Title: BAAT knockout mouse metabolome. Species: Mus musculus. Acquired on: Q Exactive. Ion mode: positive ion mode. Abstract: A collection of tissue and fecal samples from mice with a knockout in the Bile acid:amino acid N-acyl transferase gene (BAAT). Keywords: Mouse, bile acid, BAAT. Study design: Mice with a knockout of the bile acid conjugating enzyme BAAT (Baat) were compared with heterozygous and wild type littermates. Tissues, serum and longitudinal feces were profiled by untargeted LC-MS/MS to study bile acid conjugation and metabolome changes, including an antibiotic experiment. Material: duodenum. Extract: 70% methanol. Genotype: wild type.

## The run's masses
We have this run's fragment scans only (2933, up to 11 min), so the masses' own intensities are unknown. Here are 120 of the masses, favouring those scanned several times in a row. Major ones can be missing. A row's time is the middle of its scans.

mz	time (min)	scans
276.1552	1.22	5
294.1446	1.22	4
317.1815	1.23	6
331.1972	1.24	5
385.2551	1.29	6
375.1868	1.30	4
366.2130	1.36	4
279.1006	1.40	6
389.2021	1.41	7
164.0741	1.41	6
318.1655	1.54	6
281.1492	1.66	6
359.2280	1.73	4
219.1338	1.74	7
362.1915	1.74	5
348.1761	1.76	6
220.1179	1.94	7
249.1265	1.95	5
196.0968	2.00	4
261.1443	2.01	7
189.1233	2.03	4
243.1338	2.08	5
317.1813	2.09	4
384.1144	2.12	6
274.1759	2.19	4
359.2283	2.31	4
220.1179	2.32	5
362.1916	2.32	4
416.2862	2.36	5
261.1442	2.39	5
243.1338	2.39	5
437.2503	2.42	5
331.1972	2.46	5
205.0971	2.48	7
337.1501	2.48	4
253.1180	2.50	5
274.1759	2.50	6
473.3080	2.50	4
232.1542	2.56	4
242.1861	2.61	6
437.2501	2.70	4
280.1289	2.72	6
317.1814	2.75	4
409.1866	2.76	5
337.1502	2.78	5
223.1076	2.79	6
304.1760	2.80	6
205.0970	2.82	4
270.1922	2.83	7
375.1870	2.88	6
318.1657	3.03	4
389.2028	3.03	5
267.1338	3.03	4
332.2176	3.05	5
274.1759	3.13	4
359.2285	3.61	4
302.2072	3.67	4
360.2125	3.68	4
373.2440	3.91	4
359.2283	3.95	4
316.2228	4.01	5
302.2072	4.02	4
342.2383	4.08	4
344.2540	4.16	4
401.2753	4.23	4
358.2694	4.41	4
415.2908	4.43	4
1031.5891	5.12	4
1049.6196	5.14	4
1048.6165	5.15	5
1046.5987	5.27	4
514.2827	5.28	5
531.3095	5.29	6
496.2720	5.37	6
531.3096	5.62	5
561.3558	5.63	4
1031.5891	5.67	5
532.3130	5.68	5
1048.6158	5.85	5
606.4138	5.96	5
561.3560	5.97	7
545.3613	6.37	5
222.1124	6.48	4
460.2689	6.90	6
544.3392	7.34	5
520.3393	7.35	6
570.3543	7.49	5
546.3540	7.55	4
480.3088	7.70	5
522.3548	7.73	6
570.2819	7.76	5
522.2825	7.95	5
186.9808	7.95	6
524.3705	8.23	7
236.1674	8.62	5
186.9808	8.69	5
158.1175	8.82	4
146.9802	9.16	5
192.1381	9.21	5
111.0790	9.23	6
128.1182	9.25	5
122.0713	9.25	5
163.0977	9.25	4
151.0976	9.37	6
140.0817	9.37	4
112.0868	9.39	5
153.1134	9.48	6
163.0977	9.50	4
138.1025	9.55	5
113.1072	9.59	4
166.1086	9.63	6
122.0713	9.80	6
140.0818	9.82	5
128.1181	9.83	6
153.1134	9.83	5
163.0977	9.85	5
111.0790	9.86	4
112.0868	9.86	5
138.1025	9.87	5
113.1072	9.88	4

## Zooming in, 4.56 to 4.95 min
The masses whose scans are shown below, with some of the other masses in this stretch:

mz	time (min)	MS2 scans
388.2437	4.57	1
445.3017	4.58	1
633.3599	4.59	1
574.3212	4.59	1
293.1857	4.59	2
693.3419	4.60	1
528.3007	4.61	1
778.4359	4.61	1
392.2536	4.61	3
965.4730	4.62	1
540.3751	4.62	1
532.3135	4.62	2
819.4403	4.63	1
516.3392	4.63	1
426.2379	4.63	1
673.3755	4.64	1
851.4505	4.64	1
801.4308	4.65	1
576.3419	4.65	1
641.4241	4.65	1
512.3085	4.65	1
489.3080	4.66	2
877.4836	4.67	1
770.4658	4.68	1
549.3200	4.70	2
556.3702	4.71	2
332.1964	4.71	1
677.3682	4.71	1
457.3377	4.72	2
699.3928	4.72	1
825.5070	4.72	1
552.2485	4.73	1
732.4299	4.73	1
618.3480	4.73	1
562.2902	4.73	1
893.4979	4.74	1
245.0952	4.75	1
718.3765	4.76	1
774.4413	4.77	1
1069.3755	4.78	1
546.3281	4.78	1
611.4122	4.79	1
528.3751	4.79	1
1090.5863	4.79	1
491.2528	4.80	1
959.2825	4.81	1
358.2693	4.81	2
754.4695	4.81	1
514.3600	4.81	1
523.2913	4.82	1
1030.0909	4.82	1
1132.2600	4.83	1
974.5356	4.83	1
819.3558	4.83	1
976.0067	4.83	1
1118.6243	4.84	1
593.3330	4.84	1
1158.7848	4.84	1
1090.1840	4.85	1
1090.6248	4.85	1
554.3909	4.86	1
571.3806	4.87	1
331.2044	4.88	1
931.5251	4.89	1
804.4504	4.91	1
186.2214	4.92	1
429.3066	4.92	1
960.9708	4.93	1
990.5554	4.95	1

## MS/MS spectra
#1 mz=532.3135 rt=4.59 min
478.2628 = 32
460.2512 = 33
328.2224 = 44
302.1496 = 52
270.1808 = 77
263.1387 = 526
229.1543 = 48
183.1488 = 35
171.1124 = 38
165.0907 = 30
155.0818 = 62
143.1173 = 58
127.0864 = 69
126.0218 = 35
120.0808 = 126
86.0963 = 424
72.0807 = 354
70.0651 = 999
Likely formula C27H41N5O6 ([M+H]+, ion C27H42N5O6+). Class: Polypeptides.

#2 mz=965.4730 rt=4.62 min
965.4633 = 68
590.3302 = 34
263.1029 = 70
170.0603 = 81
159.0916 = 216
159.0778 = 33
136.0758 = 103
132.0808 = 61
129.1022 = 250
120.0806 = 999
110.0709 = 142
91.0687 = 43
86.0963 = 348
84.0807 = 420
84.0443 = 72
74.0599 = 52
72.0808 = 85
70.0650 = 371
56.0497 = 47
Fragments: 120.0806 C8H10N+, 84.0807 C5H10N+. Best ion formula, uncertain: C46H65N10O13+.

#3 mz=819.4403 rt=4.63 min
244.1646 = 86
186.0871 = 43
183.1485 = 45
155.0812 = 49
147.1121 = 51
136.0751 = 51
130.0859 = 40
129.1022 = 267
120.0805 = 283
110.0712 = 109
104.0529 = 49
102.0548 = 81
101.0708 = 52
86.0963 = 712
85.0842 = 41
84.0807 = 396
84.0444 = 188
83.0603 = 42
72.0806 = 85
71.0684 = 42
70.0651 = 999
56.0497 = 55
Small ions: 129.1022 C6H13N2O+, 120.0805 C8H10N+, 86.0963 C5H12N+, 84.0807 C5H10N+, 70.0651 C4H8N+. Commonly read as 120.0805 (phenylalanine immonium), 86.0963 (leucine or isoleucine immonium), 84.0807 (lysine or pipecolate immonium), though other structures fit. Formula: undetermined. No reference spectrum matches.

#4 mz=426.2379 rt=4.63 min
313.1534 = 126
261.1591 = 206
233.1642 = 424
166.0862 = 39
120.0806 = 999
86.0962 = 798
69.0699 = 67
Likely formula C24H31N3O4 ([M+H]+, ion C24H32N3O4+). Class: Polypeptides.
Possible structures for C24H31N3O4 [M+H]+ (probability): Phe-Leu-Phe, CC(C)CC(NC(=O)C(N)Cc1ccccc1)C(=O)NC(Cc1ccccc1)C(=O)O (0.25); Leu-Phe-Phe, CC(C)CC(N)C(=O)NC(Cc1ccccc1)C(=O)NC(Cc1ccccc1)C(=O)O (0.14); Phe-Phe-Leu, CC(C)CC(NC(=O)C(Cc1ccccc1)NC(=O)C(N)Cc1ccccc1)C(=O)O (0.04); Phe-Ile-Phe, CCC(C)C(NC(=O)C(N)Cc1ccccc1)C(=O)NC(Cc1ccccc1)C(=O)O (0.03); something else (0.54)

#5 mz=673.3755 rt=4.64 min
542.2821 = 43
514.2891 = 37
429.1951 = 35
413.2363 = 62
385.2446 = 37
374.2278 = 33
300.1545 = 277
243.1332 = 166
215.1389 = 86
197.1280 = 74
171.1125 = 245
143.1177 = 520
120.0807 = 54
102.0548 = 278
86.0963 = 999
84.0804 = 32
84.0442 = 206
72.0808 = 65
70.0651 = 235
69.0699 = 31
Peaks explained: 300.1545 C13H22N3O5+, 171.1125 C8H15N2O2+, 143.1177 C7H15N2O+, 102.0548 C4H8NO2+, 86.0963 C5H12N+, 70.0651 C4H8N+. Best ion formula, uncertain: C30H53N6O11+.

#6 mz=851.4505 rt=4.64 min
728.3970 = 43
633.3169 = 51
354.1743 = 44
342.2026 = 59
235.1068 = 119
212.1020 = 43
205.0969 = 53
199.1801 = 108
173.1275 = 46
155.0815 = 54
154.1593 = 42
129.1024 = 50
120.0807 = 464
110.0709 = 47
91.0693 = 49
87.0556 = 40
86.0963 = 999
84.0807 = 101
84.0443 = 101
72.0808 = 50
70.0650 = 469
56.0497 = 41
Small ions: 120.0807 C8H10N+, 86.0963 C5H12N+, 84.0807 C5H10N+, 84.0443 C4H6NO+, 70.0650 C4H8N+. Commonly read as 120.0807 (phenylalanine immonium), 86.0963 (leucine or isoleucine immonium), 70.0650 (proline immonium), though other structures fit. Formula: undetermined. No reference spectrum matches.

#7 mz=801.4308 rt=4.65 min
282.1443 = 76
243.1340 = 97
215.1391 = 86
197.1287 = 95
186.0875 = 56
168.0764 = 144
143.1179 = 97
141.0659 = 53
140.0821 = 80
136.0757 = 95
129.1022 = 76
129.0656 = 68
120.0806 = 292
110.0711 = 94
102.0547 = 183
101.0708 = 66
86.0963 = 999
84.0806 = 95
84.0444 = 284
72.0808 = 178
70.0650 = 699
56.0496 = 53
Small ions: 120.0806 C8H10N+, 102.0547 C4H8NO2+, 86.0963 C5H12N+, 84.0444 C4H6NO+, 70.0650 C4H8N+. Commonly read as 120.0806 (phenylalanine immonium), 86.0963 (leucine or isoleucine immonium), 84.0444 (glutamate or glutamine fragment), though other structures fit. Formula: undetermined. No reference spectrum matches.

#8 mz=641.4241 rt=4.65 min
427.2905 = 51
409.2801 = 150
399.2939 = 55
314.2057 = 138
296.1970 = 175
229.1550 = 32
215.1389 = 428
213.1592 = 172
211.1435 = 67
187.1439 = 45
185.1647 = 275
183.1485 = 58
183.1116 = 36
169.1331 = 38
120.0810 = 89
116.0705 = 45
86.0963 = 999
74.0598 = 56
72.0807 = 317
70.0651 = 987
Small ions: 120.0810 C8H10N+, 86.0963 C5H12N+, 74.0598 C3H8NO+, 72.0807 C4H10N+, 70.0651 C4H8N+. Commonly read as 86.0963 (leucine or isoleucine immonium), 70.0651 (proline immonium), though other structures fit. Formula: undetermined. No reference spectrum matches.

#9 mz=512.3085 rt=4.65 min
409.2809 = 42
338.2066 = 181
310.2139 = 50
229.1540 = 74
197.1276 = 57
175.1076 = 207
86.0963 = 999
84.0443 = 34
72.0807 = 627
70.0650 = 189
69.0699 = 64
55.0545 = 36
Best ion formula, uncertain: C24H42N5O7+. Another ion of the same compound would help confirm this.

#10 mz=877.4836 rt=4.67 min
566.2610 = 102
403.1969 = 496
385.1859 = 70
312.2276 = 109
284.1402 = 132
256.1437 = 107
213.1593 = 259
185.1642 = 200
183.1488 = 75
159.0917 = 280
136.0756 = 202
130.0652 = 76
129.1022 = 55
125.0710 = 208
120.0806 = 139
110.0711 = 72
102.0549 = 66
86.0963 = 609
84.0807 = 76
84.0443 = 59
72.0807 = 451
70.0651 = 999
Best ion formula, uncertain: C45H65N8O10+. This scan alone may not settle the call.

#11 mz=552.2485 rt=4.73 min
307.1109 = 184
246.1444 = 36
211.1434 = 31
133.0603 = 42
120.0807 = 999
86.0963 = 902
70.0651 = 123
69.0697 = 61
Best ion formula, uncertain: C25H38N5O7S+.

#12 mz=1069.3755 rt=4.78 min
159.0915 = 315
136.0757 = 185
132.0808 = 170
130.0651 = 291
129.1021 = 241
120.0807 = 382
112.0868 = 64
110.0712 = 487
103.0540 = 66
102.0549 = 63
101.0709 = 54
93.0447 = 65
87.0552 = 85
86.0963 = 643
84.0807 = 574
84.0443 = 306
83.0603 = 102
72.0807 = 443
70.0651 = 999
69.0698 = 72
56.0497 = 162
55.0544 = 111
Small ions: 110.0712 C5H8N3+, 86.0963 C5H12N+, 84.0807 C5H10N+, 72.0807 C4H10N+, 70.0651 C4H8N+. Commonly read as 110.0712 (histidine immonium), 86.0963 (leucine or isoleucine immonium), 84.0807 (lysine or pipecolate immonium), though other structures fit. Formula: undetermined. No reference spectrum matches.

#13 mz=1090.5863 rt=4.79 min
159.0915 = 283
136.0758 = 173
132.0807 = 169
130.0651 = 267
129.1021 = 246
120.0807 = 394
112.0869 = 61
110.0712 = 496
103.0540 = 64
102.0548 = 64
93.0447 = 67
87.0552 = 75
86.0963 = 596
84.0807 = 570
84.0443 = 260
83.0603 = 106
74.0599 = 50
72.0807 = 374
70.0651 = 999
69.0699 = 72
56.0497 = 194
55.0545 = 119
Small ions: 120.0807 C8H10N+, 110.0712 C5H8N3+, 86.0963 C5H12N+, 84.0807 C5H10N+, 70.0651 C4H8N+. Commonly read as 120.0807 (phenylalanine immonium), 110.0712 (histidine immonium), 86.0963 (leucine or isoleucine immonium), though other structures fit. Formula: undetermined. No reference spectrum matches.

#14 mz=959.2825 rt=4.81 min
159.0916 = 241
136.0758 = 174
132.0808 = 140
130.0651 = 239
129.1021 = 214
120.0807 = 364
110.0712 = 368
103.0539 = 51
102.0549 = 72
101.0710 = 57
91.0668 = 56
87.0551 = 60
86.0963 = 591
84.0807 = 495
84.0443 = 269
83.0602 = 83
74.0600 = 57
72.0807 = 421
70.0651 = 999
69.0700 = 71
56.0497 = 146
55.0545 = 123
Small ions: 110.0712 C5H8N3+, 86.0963 C5H12N+, 84.0807 C5H10N+, 72.0807 C4H10N+, 70.0651 C4H8N+. Commonly read as 110.0712 (histidine immonium), 86.0963 (leucine or isoleucine immonium), 84.0807 (lysine or pipecolate immonium), though other structures fit. Formula: undetermined. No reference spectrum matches.

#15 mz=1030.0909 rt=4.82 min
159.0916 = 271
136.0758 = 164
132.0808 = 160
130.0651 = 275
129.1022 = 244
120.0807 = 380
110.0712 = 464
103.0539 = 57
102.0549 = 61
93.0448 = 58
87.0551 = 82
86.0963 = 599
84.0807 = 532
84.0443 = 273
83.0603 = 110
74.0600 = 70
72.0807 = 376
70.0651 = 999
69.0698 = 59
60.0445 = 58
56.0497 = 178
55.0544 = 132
Small ions: 120.0807 C8H10N+, 110.0712 C5H8N3+, 86.0963 C5H12N+, 84.0807 C5H10N+, 70.0651 C4H8N+. Commonly read as 120.0807 (phenylalanine immonium), 110.0712 (histidine immonium), 86.0963 (leucine or isoleucine immonium), though other structures fit. Formula: undetermined. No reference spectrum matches.

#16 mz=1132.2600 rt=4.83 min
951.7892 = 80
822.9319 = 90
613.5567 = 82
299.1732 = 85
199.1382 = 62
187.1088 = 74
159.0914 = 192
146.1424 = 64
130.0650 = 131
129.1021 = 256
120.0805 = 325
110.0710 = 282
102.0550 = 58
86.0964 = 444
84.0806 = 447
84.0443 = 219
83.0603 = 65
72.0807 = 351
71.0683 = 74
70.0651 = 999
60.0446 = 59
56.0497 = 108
Small ions: 120.0805 C8H10N+, 86.0964 C5H12N+, 84.0806 C5H10N+, 72.0807 C4H10N+, 70.0651 C4H8N+. Commonly read as 120.0805 (phenylalanine immonium), 86.0964 (leucine or isoleucine immonium), 84.0806 (lysine or pipecolate immonium), though other structures fit. Formula: undetermined. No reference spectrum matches.

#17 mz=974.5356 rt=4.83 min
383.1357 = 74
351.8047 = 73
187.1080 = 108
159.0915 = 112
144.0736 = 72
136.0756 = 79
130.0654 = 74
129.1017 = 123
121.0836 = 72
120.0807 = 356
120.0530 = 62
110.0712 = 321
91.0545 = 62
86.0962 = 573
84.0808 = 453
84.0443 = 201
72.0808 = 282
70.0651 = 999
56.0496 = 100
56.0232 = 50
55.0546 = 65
Small ions: 120.0807 C8H10N+, 110.0712 C5H8N3+, 86.0962 C5H12N+, 84.0808 C5H10N+, 70.0651 C4H8N+. Commonly read as 120.0807 (phenylalanine immonium), 110.0712 (histidine immonium), 86.0962 (leucine or isoleucine immonium), though other structures fit. Formula: undetermined. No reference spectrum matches.

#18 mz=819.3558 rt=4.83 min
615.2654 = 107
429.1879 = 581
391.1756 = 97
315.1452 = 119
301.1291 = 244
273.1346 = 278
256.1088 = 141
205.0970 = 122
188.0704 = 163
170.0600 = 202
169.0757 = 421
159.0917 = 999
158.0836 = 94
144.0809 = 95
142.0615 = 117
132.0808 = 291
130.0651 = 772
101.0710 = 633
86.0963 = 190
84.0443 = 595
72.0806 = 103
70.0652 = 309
Small ions: 159.0917 C10H11N2+, 130.0651 C9H8N+, 101.0710 C4H9N2O+, 84.0443 C4H6NO+, 70.0652 C4H8N+. Commonly read as 159.0917 (tryptophan immonium), 130.0651 (indole methylene), 84.0443 (glutamate or glutamine fragment), though other structures fit. Formula: undetermined. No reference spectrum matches.

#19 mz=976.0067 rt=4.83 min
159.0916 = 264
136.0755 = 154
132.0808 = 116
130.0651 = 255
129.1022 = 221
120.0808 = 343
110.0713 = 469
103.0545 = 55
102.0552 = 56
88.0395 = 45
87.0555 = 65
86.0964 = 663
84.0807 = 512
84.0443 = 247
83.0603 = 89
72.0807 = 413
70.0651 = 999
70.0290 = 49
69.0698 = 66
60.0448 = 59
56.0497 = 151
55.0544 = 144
Small ions: 110.0713 C5H8N3+, 86.0964 C5H12N+, 84.0807 C5H10N+, 72.0807 C4H10N+, 70.0651 C4H8N+. Commonly read as 110.0713 (histidine immonium), 86.0964 (leucine or isoleucine immonium), 84.0807 (lysine or pipecolate immonium), though other structures fit. Formula: undetermined. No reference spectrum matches.

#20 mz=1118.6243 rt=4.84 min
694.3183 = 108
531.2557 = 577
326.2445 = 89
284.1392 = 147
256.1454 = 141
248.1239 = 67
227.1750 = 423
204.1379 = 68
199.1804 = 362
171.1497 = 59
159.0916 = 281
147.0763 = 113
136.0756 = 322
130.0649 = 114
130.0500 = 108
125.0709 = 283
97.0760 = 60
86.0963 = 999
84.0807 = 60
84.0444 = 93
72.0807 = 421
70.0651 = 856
Likely formula C56H83N11O13 ([M+H]+, ion C56H84N11O13+). Class: Polypeptides.
Possible structures for C56H83N11O13 [M+H]+ (probability): CC(C)CC(N)C(=O)NC(CC(C)C)C(=O)NC(C(=O)NC(C(=O)NC(Cc1ccc(O)cc1)C(=O)N1CCCC1C(=O)NC(Cc1c[nH]c2ccccc12)C(=O)NC(C(=O)NC(CCC(N)=O)C(=O)O)C(C)O)C(C)C)C(C)C (in silico) (0.16); something else (0.84)

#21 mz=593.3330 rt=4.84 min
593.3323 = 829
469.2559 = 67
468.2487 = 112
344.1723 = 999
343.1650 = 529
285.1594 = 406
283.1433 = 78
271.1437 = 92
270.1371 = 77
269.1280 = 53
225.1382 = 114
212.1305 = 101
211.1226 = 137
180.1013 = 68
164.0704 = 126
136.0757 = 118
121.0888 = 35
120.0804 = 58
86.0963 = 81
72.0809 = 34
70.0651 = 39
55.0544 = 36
Assigned product ions: 343.1650 C19H23N2O4+, 285.1594 C17H21N2O2+. Likely formula C33H44N4O6 ([M+H]+, ion C33H45N4O6+). Class: Tetrapyrroles and derivatives.
Possible structures for C33H44N4O6 [M+H]+ (probability): CCC1=C(C)C(CC2=NC(=Cc3[nH]c(CC4NC(=O)C(C)C4CC)c(C)c3CCC(=O)O)C(CCC(=O)O)=C2C)NC1=O (in silico) (0.17); something else (0.83)

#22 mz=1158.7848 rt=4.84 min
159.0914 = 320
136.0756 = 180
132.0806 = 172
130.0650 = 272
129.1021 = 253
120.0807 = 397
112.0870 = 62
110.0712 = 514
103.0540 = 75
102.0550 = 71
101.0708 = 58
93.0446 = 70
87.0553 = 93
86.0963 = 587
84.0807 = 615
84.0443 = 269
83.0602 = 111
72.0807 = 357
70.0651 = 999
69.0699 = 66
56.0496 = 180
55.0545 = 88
Small ions: 120.0807 C8H10N+, 110.0712 C5H8N3+, 86.0963 C5H12N+, 84.0807 C5H10N+, 70.0651 C4H8N+. Commonly read as 120.0807 (phenylalanine immonium), 110.0712 (histidine immonium), 86.0963 (leucine or isoleucine immonium), though other structures fit. Formula: undetermined. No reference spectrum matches.

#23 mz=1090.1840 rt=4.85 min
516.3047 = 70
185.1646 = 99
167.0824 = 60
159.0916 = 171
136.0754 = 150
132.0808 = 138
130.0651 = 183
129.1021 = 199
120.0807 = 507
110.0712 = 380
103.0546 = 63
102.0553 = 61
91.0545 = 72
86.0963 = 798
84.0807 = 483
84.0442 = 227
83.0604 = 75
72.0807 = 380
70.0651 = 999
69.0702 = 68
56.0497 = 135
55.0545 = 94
Small ions: 120.0807 C8H10N+, 86.0963 C5H12N+, 84.0807 C5H10N+, 72.0807 C4H10N+, 70.0651 C4H8N+. Commonly read as 120.0807 (phenylalanine immonium), 86.0963 (leucine or isoleucine immonium), 84.0807 (lysine or pipecolate immonium), though other structures fit. Formula: undetermined. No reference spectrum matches.

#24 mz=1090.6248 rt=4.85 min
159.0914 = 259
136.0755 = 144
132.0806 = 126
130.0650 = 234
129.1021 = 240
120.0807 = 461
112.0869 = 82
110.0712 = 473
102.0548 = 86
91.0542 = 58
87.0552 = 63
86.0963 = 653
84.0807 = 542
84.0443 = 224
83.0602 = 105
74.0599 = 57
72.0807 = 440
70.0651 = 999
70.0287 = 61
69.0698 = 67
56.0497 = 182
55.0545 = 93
Best ion formula, uncertain: C52H85N10O15+. The selected precursor is its M+1 isotope peak.

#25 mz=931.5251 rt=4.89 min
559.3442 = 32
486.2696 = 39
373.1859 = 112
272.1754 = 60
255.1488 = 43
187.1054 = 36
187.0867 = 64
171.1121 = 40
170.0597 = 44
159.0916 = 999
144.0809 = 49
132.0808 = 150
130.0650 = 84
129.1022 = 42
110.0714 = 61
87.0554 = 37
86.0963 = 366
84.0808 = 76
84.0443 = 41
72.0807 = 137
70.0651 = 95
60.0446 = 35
Likely formula C44H70N10O12 ([M+H]+, ion C44H71N10O12+).
Possible structures for C44H70N10O12 [M+H]+ (probability): CC(C)CC(NC(=O)C(CC(C)C)NC(=O)C(CO)NC(=O)CNC(=O)CNC(=O)C(CC(C)C)NC(=O)C(Cc1c[nH]c2ccccc12)NC(=O)C(NC(=O)C(N)CO)C(C)C)C(=O)O (0.17); something else (0.83)

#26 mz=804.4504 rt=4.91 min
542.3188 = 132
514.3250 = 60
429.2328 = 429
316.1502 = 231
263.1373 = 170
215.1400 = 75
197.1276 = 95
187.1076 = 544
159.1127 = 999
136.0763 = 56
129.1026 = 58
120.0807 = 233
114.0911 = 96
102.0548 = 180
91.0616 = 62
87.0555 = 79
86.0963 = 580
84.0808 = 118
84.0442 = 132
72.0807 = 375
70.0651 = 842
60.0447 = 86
Fragments: 159.1127 C7H15N2O2+, 70.0651 C4H8N+. Best ion formula, uncertain: C39H62N7O11+.
Possible structures for C39H61N7O11 [M+H]+ (probability): CCC(C)C(NC(=O)C(CCC(=O)O)NC(=O)C(NC(=O)C(N)CO)C(C)C)C(=O)NC(C(=O)N1CCCC1C(=O)NC(Cc1ccccc1)C(=O)O)C(C)CC (in silico) (0.12); something else (0.88)

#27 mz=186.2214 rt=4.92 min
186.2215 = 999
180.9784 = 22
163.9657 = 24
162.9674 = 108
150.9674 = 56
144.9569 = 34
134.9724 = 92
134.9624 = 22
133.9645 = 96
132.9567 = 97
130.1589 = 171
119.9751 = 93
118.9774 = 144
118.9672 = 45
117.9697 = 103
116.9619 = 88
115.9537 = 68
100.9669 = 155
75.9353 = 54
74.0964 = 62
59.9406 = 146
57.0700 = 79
Precursor loses C4H8 to 130.1589. Fragments: 130.1589 C8H20N+, 74.0964 C4H12N+, 57.0700 C4H9+. Composition C12H28N+; not identified further.

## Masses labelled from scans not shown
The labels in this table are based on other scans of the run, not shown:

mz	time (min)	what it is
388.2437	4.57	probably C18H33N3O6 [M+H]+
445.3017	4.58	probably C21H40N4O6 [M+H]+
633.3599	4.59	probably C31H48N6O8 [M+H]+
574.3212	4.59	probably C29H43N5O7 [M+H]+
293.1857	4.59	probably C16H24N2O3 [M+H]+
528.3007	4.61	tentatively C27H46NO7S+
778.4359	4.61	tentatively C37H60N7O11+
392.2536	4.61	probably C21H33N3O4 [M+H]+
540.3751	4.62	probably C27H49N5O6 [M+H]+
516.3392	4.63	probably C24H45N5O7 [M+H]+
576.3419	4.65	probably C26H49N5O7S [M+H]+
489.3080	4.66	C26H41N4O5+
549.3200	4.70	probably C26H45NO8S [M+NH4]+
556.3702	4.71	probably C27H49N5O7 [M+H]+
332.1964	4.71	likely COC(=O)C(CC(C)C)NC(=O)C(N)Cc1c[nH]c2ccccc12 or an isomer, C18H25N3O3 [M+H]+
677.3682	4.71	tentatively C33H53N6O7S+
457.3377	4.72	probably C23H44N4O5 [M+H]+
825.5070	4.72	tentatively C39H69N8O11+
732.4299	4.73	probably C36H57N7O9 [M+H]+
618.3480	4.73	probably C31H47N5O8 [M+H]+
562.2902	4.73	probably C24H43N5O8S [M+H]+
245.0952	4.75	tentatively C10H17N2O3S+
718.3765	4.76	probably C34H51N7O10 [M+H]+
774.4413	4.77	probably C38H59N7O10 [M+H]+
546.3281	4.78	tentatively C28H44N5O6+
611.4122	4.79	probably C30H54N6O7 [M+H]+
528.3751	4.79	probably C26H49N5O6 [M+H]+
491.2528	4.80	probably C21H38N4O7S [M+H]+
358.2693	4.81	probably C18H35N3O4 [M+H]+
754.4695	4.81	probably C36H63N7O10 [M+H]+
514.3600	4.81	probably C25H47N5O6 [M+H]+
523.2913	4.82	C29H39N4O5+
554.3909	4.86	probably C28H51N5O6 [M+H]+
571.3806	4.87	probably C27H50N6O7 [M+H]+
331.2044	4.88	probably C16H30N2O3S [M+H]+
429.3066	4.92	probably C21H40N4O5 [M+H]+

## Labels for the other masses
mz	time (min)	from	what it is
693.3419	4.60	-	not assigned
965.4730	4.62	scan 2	tentatively C46H65N10O13+
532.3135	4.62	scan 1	probably C27H41N5O6 [M+H]+
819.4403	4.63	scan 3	not assigned
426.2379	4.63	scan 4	probably C24H31N3O4 [M+H]+
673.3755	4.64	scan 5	tentatively C30H53N6O11+
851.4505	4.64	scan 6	not assigned
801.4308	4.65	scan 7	not assigned
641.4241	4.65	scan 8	not assigned
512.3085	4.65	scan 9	tentatively C24H42N5O7+
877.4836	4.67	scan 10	tentatively C45H65N8O10+
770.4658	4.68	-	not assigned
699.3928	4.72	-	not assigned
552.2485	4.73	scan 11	tentatively C25H38N5O7S+
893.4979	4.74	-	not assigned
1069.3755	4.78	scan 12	not assigned
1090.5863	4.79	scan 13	not assigned
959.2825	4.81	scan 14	not assigned
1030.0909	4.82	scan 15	not assigned
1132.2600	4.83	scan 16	not assigned
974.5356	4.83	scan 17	not assigned
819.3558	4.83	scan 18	not assigned
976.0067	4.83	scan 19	not assigned
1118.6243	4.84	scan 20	probably C56H83N11O13 [M+H]+
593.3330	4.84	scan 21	probably C33H44N4O6 [M+H]+
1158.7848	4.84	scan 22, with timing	probably [2M+NH4]+ of the molecule that gives 571.3806 (C27H50N6O7)
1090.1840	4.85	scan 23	not assigned
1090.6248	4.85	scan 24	perhaps an isotope peak of C52H85N10O15+
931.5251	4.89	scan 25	probably C44H70N10O12 [M+H]+
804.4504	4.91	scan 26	tentatively C39H62N7O11+
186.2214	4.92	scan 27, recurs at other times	probably C12H28N+ (perhaps background, or a peak's tail)
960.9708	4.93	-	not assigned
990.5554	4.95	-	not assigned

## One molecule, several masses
- At 4.87 min, 2 masses probably come from one molecule, C27H50N6O7: 571.3806 [M+H]+ and 1158.7848 [2M+NH4]+.